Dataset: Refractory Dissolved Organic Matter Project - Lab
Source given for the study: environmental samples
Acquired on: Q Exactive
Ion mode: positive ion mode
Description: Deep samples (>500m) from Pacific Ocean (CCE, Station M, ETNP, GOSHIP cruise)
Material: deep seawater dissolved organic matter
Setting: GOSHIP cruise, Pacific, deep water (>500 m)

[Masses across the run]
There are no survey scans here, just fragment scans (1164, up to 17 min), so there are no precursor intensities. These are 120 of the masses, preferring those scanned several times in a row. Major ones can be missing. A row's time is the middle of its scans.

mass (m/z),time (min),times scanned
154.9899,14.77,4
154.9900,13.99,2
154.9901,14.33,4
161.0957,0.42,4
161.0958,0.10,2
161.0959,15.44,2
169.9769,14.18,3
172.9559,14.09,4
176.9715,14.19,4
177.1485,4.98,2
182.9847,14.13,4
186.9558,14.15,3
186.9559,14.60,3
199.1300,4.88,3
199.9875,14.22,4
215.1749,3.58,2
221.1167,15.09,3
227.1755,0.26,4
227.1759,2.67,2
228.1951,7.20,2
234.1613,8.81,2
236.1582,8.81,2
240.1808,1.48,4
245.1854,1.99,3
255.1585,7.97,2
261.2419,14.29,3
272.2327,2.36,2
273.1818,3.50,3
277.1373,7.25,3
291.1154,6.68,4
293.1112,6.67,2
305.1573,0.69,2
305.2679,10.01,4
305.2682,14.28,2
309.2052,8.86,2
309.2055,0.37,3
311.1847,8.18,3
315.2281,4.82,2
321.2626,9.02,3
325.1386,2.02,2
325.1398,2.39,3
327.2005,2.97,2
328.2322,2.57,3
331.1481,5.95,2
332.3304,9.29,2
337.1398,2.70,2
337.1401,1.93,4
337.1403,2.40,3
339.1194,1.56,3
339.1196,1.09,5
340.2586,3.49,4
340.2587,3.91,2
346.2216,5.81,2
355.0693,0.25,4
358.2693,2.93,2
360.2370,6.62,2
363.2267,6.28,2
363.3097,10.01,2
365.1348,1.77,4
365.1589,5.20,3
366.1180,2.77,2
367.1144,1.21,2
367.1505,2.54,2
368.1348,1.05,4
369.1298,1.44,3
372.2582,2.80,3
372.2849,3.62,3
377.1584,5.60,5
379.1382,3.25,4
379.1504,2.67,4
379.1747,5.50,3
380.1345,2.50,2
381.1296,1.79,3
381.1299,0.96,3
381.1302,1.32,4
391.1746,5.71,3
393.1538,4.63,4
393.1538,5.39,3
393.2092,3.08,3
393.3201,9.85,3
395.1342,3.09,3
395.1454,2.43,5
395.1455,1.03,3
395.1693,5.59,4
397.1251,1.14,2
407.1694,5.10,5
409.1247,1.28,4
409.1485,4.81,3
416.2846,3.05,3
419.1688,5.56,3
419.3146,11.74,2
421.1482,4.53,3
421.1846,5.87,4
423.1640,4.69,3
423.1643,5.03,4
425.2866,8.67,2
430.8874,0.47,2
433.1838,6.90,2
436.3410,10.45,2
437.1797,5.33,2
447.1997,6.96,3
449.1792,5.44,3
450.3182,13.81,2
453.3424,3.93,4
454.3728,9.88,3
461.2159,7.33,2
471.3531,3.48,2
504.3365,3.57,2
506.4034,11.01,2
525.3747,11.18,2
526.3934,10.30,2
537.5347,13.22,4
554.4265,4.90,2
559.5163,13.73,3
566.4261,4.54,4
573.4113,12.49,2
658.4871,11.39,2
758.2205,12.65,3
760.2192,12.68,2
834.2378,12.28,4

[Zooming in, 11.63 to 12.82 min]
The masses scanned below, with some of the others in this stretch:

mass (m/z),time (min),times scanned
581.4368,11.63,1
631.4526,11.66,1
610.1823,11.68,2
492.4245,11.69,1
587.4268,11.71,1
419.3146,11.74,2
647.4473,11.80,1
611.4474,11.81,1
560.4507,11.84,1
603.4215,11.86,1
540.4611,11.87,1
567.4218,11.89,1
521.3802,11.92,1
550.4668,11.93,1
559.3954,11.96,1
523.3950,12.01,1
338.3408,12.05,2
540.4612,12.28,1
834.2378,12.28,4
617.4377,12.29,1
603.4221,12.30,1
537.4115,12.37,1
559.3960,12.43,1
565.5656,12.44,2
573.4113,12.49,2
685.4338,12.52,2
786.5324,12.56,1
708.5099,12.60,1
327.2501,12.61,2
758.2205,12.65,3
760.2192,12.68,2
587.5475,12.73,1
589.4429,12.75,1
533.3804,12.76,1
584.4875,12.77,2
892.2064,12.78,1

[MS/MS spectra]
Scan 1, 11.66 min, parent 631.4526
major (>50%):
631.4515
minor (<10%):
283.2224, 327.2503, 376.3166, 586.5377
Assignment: Ion formula probably C36H64NaO7+. Confidence 0.51.
Annotated peaks:
- 631.4515: C36H64NaO7+ (precursor)
- 283.2224: C15H32NaO3+

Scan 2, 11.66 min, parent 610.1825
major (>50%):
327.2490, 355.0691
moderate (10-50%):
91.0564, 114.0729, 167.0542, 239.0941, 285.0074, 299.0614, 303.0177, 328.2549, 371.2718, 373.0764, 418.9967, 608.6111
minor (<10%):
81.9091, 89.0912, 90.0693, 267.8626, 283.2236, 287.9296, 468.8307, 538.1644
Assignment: Likely siloxane background ion. A better scan would help confirm this. Confidence 0.93.

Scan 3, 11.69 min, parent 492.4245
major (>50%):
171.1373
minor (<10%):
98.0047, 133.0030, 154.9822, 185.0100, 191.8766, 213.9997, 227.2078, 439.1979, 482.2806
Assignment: Low-mass fragments fit 171.1373 C10H19O2+. Candidate ion formulas, none certain: C27H58NO6+ 0.39. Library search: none.

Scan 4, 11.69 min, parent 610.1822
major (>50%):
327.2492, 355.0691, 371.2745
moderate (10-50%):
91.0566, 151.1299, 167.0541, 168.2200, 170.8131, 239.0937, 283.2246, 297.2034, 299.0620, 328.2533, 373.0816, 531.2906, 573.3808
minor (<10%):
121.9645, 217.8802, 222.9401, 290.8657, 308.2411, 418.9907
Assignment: Likely siloxane background ion. A better scan would help confirm this. Confidence 0.93.

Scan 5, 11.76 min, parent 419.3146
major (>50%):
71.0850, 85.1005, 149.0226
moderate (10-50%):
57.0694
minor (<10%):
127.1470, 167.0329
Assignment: Level 4: C26H42O4 | [M+H]+.
Annotated peaks:
- 167.0329: C8H7O4+
- 149.0226: C8H5O3+
- 85.1005: C6H13+
- 71.0850: C5H11+
- 57.0694: C4H9+

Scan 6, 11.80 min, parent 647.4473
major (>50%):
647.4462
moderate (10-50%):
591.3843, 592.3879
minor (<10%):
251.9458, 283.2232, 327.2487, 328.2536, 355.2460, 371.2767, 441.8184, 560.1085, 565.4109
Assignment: C36H64NaO8+; most likely C36H64O8 as [M+Na]+. No structure assigned. Confidence 0.72.
Annotated peaks:
- 647.4462: C36H64NaO8+ (precursor)
- 591.3843: C32H56NaO8+
- 371.2767: C21H39O5+
- 327.2487: C17H36NaO4+

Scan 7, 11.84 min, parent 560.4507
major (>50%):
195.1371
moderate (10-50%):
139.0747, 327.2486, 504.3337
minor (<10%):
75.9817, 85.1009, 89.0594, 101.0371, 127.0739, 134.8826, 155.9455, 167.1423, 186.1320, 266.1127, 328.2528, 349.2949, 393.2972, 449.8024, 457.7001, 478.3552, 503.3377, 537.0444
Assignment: Low-mass fragments fit 167.1423 C11H19O+, 139.0747 C8H11O2+. Candidate ion formulas, none certain: C31H62NO7+ 0.42. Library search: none.

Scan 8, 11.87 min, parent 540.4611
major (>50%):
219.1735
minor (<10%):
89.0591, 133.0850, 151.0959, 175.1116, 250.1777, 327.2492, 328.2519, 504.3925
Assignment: Candidate ion formulas, none certain: C32H62NO5+ 0.83. Assuming C32H62NO5+: assigned ions: 219.1735 C15H23O+, 151.0959 C6H15O4+. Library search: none.

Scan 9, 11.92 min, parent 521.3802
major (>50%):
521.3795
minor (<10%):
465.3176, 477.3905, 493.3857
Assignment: Ion formula probably C29H54NaO6+. Confidence 0.52.
Annotated peaks:
- 521.3795: C29H54NaO6+ (precursor)
- 477.3905: C28H54NaO4+
- 465.3176: C25H46NaO6+

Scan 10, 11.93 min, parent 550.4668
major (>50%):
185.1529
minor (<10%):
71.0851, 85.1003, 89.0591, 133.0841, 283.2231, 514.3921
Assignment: C30H64NO7+; most likely C30H60O7 as [M+NH4]+. No structure assigned. Confidence 0.91.
Annotated peaks:
- 185.1529: C11H21O2+
Structure candidates for C30H60O7 [M+NH4]+, most likely first:
- 0.13 CCCCCCCCCCOCCOCCOCCOCCOCCOC(=O)CCCCCCCCC
- 0.09 CCCCCCCCCCCOCCOCCOCCOCCOCCOC(=O)CCCCCCCC (in silico)
- 0.78 other

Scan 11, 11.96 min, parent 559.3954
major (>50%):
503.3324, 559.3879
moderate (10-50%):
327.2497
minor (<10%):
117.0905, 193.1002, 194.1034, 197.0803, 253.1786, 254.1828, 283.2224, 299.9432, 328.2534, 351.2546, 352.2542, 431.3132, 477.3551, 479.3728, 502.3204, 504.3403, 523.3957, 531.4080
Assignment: Losses from the precursor: C4H8 to 503.3324. Candidate ion formulas, none certain: C32H56NaO6+ 0.13. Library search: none.

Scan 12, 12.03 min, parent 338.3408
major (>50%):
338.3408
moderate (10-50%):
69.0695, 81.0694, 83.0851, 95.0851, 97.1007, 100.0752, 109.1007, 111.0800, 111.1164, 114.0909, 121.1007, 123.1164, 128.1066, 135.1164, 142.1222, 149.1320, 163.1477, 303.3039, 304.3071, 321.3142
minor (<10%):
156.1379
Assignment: C22H44NO+; most likely C22H43NO as [M+H]+. No structure assigned. Confidence 0.99.
Annotated peaks:
- 338.3408: C22H44NO+ (precursor)
- 321.3142: C22H41O+
- 303.3039: C22H39+
- 163.1477: C12H19+
- 156.1379: C9H18NO+
- 149.1320: C11H17+
- 142.1222: C8H16NO+
- 135.1164: C10H15+
- 128.1066: C7H14NO+
- 123.1164: C9H15+
- 121.1007: C9H13+
- 114.0909: C6H12NO+
- 111.1164: C8H15+
- 111.0800: C7H11O+
- 109.1007: C8H13+
- 100.0752: C5H10NO+
- 97.1007: C7H13+
- 95.0851: C7H11+
- 83.0851: C6H11+
- 81.0694: C6H9+
- 69.0695: C5H9+

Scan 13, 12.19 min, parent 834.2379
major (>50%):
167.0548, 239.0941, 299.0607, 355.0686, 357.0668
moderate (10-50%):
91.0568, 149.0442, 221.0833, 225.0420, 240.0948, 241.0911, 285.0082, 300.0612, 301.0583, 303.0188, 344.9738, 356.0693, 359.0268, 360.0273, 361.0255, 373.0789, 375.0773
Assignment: Low-mass fragments fit 149.0442 C5H9O5+. No confident formula. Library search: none.

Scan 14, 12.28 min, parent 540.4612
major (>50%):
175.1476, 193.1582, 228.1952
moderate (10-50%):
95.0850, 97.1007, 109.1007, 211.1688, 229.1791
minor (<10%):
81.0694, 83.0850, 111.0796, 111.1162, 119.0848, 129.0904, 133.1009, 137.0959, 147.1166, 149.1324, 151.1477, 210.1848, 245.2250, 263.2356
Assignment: Ion formula probably C32H62NO5+. Confidence 0.76.
Annotated peaks:
- 263.2356: C18H31O+
- 245.2250: C18H29+
- 229.1791: C13H25O3+
- 228.1952: C13H26NO2+
- 211.1688: C13H23O2+
- 210.1848: C13H24NO+
- 193.1582: C13H21O+
- 175.1476: C13H19+
- 151.1477: C11H19+
- 149.1324: C11H17+
- 147.1166: C11H15+
- 137.0959: C9H13O+
- 133.1009: C10H13+
- 129.0904: C7H13O2+
- 119.0848: C9H11+
- 111.1162: C8H15+
- 111.0796: C7H11O+
- 109.1007: C8H13+
- 97.1007: C7H13+
- 95.0850: C7H11+
- 83.0850: C6H11+
- 81.0694: C6H9+

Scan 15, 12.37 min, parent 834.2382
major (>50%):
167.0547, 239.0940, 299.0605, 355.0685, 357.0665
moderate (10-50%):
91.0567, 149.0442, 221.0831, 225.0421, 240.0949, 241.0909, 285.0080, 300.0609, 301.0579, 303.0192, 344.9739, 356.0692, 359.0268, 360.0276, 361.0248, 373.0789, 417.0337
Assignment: Low-mass fragments fit 149.0442 C5H9O5+. No confident formula. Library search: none.

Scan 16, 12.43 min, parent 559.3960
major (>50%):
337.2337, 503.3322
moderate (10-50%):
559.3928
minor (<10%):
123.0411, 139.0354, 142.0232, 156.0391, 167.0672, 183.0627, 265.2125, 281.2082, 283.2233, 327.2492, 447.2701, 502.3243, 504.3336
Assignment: C32H56NaO6+; most likely C32H56O6 as [M+Na]+. No structure assigned. Confidence 0.76.
Annotated peaks:
- 559.3928: C32H56NaO6+ (precursor)
- 503.3322: C28H48NaO6+
- 447.2701: C24H40NaO6+
- 337.2337: C18H34NaO4+
- 123.0411: C5H8NaO2+

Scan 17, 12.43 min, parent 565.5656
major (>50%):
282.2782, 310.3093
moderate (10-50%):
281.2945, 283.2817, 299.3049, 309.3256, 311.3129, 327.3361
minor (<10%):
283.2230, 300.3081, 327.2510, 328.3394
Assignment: [M+H]+ of C36H72N2O2; probably N-[2-(hexadecanoylamino)ethyl]octadecanamide, CCCCCCCCCCCCCCCCCC(=O)NCCNC(=O)CCCCCCCCCCCCCCC or a near isomer. Confidence 0.73. Likely class: Fatty Acyls.
Annotated peaks:
- 327.3361: C20H43N2O+
- 310.3093: C20H40NO+
- 309.3256: C20H41N2+
- 299.3049: C18H39N2O+
- 282.2782: C18H36NO+
- 281.2945: C18H37N2+

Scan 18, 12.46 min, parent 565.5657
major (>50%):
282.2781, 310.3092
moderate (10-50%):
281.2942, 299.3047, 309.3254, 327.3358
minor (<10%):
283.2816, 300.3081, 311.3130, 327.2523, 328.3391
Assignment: [M+H]+ of C36H72N2O2; probably N-[2-(hexadecanoylamino)ethyl]octadecanamide, CCCCCCCCCCCCCCCCCC(=O)NCCNC(=O)CCCCCCCCCCCCCCC or a near isomer. Confidence 0.73.
Annotated peaks:
- 327.3358: C20H43N2O+
- 310.3092: C20H40NO+
- 309.3254: C20H41N2+
- 299.3047: C18H39N2O+
- 282.2781: C18H36NO+
- 281.2942: C18H37N2+

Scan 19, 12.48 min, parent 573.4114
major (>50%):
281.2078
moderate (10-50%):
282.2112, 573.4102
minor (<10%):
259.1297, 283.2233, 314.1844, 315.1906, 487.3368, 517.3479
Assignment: Ion formula probably C33H58NaO6+. Another ion of the same compound would help confirm this. Confidence 0.53.
Annotated peaks:
- 573.4102: C33H58NaO6+ (precursor)
- 283.2233: C15H32NaO3+
- 281.2078: C15H30NaO3+
- 259.1297: C14H20NaO3+

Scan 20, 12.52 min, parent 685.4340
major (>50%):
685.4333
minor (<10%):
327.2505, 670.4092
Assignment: Likely Tris(2,4-di-tert-butylphenyl)phosphate, CC(C)(C)c1ccc(OP(=O)(Oc2ccc(C(C)(C)C)cc2C(C)(C)C)Oc2ccc(C(C)(C)C)cc2C(C)(C)C)c(C(C)(C)C)c1 (C42H63O4P, [M+Na]+). Another ion of the same compound would help confirm this. Confidence 0.71.
Annotated peaks:
- 685.4333: C42H63NaO4P+ (precursor)
- 670.4092: C41H60NaO4P+•

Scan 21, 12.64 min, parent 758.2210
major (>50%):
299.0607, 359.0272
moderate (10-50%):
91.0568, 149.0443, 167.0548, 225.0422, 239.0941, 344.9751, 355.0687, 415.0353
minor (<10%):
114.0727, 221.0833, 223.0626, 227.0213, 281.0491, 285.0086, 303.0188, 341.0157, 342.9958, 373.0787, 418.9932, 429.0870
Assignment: Likely siloxane background ion. Confidence 0.95.

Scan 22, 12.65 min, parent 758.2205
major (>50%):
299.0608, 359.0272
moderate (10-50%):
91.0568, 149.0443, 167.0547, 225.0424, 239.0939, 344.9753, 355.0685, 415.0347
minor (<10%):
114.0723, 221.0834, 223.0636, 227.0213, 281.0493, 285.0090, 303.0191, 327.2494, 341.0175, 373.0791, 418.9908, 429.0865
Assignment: Likely siloxane background ion. Confidence 0.95.

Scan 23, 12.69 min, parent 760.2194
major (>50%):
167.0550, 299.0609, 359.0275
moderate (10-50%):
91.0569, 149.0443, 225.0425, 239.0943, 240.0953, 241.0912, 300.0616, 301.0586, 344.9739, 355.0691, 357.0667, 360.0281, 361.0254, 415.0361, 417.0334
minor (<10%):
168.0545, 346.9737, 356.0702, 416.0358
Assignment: Likely siloxane background ion. Confidence 0.95.

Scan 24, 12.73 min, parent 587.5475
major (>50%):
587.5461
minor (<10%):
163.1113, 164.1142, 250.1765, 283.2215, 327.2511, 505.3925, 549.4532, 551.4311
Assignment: Ion formula C36H72N2NaO2+; adduct and structure open. Another ion of the same compound would help confirm this.

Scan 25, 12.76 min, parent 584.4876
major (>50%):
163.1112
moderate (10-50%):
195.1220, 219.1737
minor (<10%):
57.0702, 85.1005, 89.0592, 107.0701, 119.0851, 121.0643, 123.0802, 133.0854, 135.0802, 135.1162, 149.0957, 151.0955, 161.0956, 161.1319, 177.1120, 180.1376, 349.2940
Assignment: Candidate ion formulas, none certain: C34H66NO6+ 0.84. Top candidate: [M+NH4]+ of C34H62O6. Assuming C34H66NO6+: assigned product ions: 349.2940 C19H41O5+, 219.1737 C15H23O+, 195.1220 C8H19O5+, 180.1376 C11H18NO+, 163.1112 C11H15O+, 161.0956 C11H13O+, 119.0851 C9H11+. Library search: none.

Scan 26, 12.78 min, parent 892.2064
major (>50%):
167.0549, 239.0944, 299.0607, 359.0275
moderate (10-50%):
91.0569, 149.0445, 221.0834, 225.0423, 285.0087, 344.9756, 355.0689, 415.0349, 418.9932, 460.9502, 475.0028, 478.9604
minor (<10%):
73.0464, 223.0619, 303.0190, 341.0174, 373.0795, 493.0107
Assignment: Likely siloxane background ion. Confidence 0.95.

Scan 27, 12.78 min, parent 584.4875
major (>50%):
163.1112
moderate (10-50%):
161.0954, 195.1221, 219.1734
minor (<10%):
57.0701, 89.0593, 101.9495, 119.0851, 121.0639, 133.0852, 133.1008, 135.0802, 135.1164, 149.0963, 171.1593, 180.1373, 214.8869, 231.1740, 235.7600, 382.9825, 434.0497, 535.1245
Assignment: Candidate ion formulas, none certain: C34H66NO6+ 0.84. Top candidate: [M+NH4]+ of C34H62O6. Assuming C34H66NO6+: fragment formulas: 231.1740 C16H23O+, 219.1734 C15H23O+, 195.1221 C8H19O5+, 180.1373 C11H18NO+, 163.1112 C11H15O+, 161.0954 C11H13O+, 135.0802 C9H11O+, 119.0851 C9H11+, 57.0701 C4H9+. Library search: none.

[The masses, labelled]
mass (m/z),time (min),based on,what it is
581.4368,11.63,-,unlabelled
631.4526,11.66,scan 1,tentatively C36H64NaO7+
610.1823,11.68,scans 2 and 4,probably a siloxane background ion
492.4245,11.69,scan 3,unlabelled
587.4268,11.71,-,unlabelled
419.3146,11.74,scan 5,probably C26H42O4 [M+H]+
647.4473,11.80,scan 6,probably C36H64O8 [M+Na]+
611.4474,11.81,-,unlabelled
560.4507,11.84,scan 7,unlabelled
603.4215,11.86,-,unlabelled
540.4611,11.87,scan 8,unlabelled
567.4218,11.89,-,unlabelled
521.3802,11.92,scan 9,tentatively C29H54NaO6+
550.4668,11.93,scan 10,probably C30H60O7 [M+NH4]+
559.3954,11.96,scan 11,unlabelled
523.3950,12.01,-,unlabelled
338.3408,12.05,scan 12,probably C22H43NO [M+H]+
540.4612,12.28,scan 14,tentatively C32H62NO5+
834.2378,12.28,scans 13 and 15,unlabelled
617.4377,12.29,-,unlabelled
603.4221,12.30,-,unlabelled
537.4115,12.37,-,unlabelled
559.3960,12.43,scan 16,probably C32H56O6 [M+Na]+
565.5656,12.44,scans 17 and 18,"likely N-[2-(hexadecanoylamino)ethyl]octadecanamide or an isomer, C36H72N2O2 [M+H]+, usually a lab contaminant"
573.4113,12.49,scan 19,tentatively C33H58NaO6+
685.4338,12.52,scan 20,"likely Tris(2,4-di-tert-butylphenyl)phosphate, C42H63O4P [M+Na]+, usually a lab contaminant"
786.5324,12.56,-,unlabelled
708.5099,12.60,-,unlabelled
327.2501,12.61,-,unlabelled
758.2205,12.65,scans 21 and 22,probably a siloxane background ion
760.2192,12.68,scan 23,probably a siloxane background ion
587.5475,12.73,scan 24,probably C36H72N2NaO2+
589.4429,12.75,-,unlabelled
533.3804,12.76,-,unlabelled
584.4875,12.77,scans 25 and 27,unlabelled
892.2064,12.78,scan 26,probably a siloxane background ion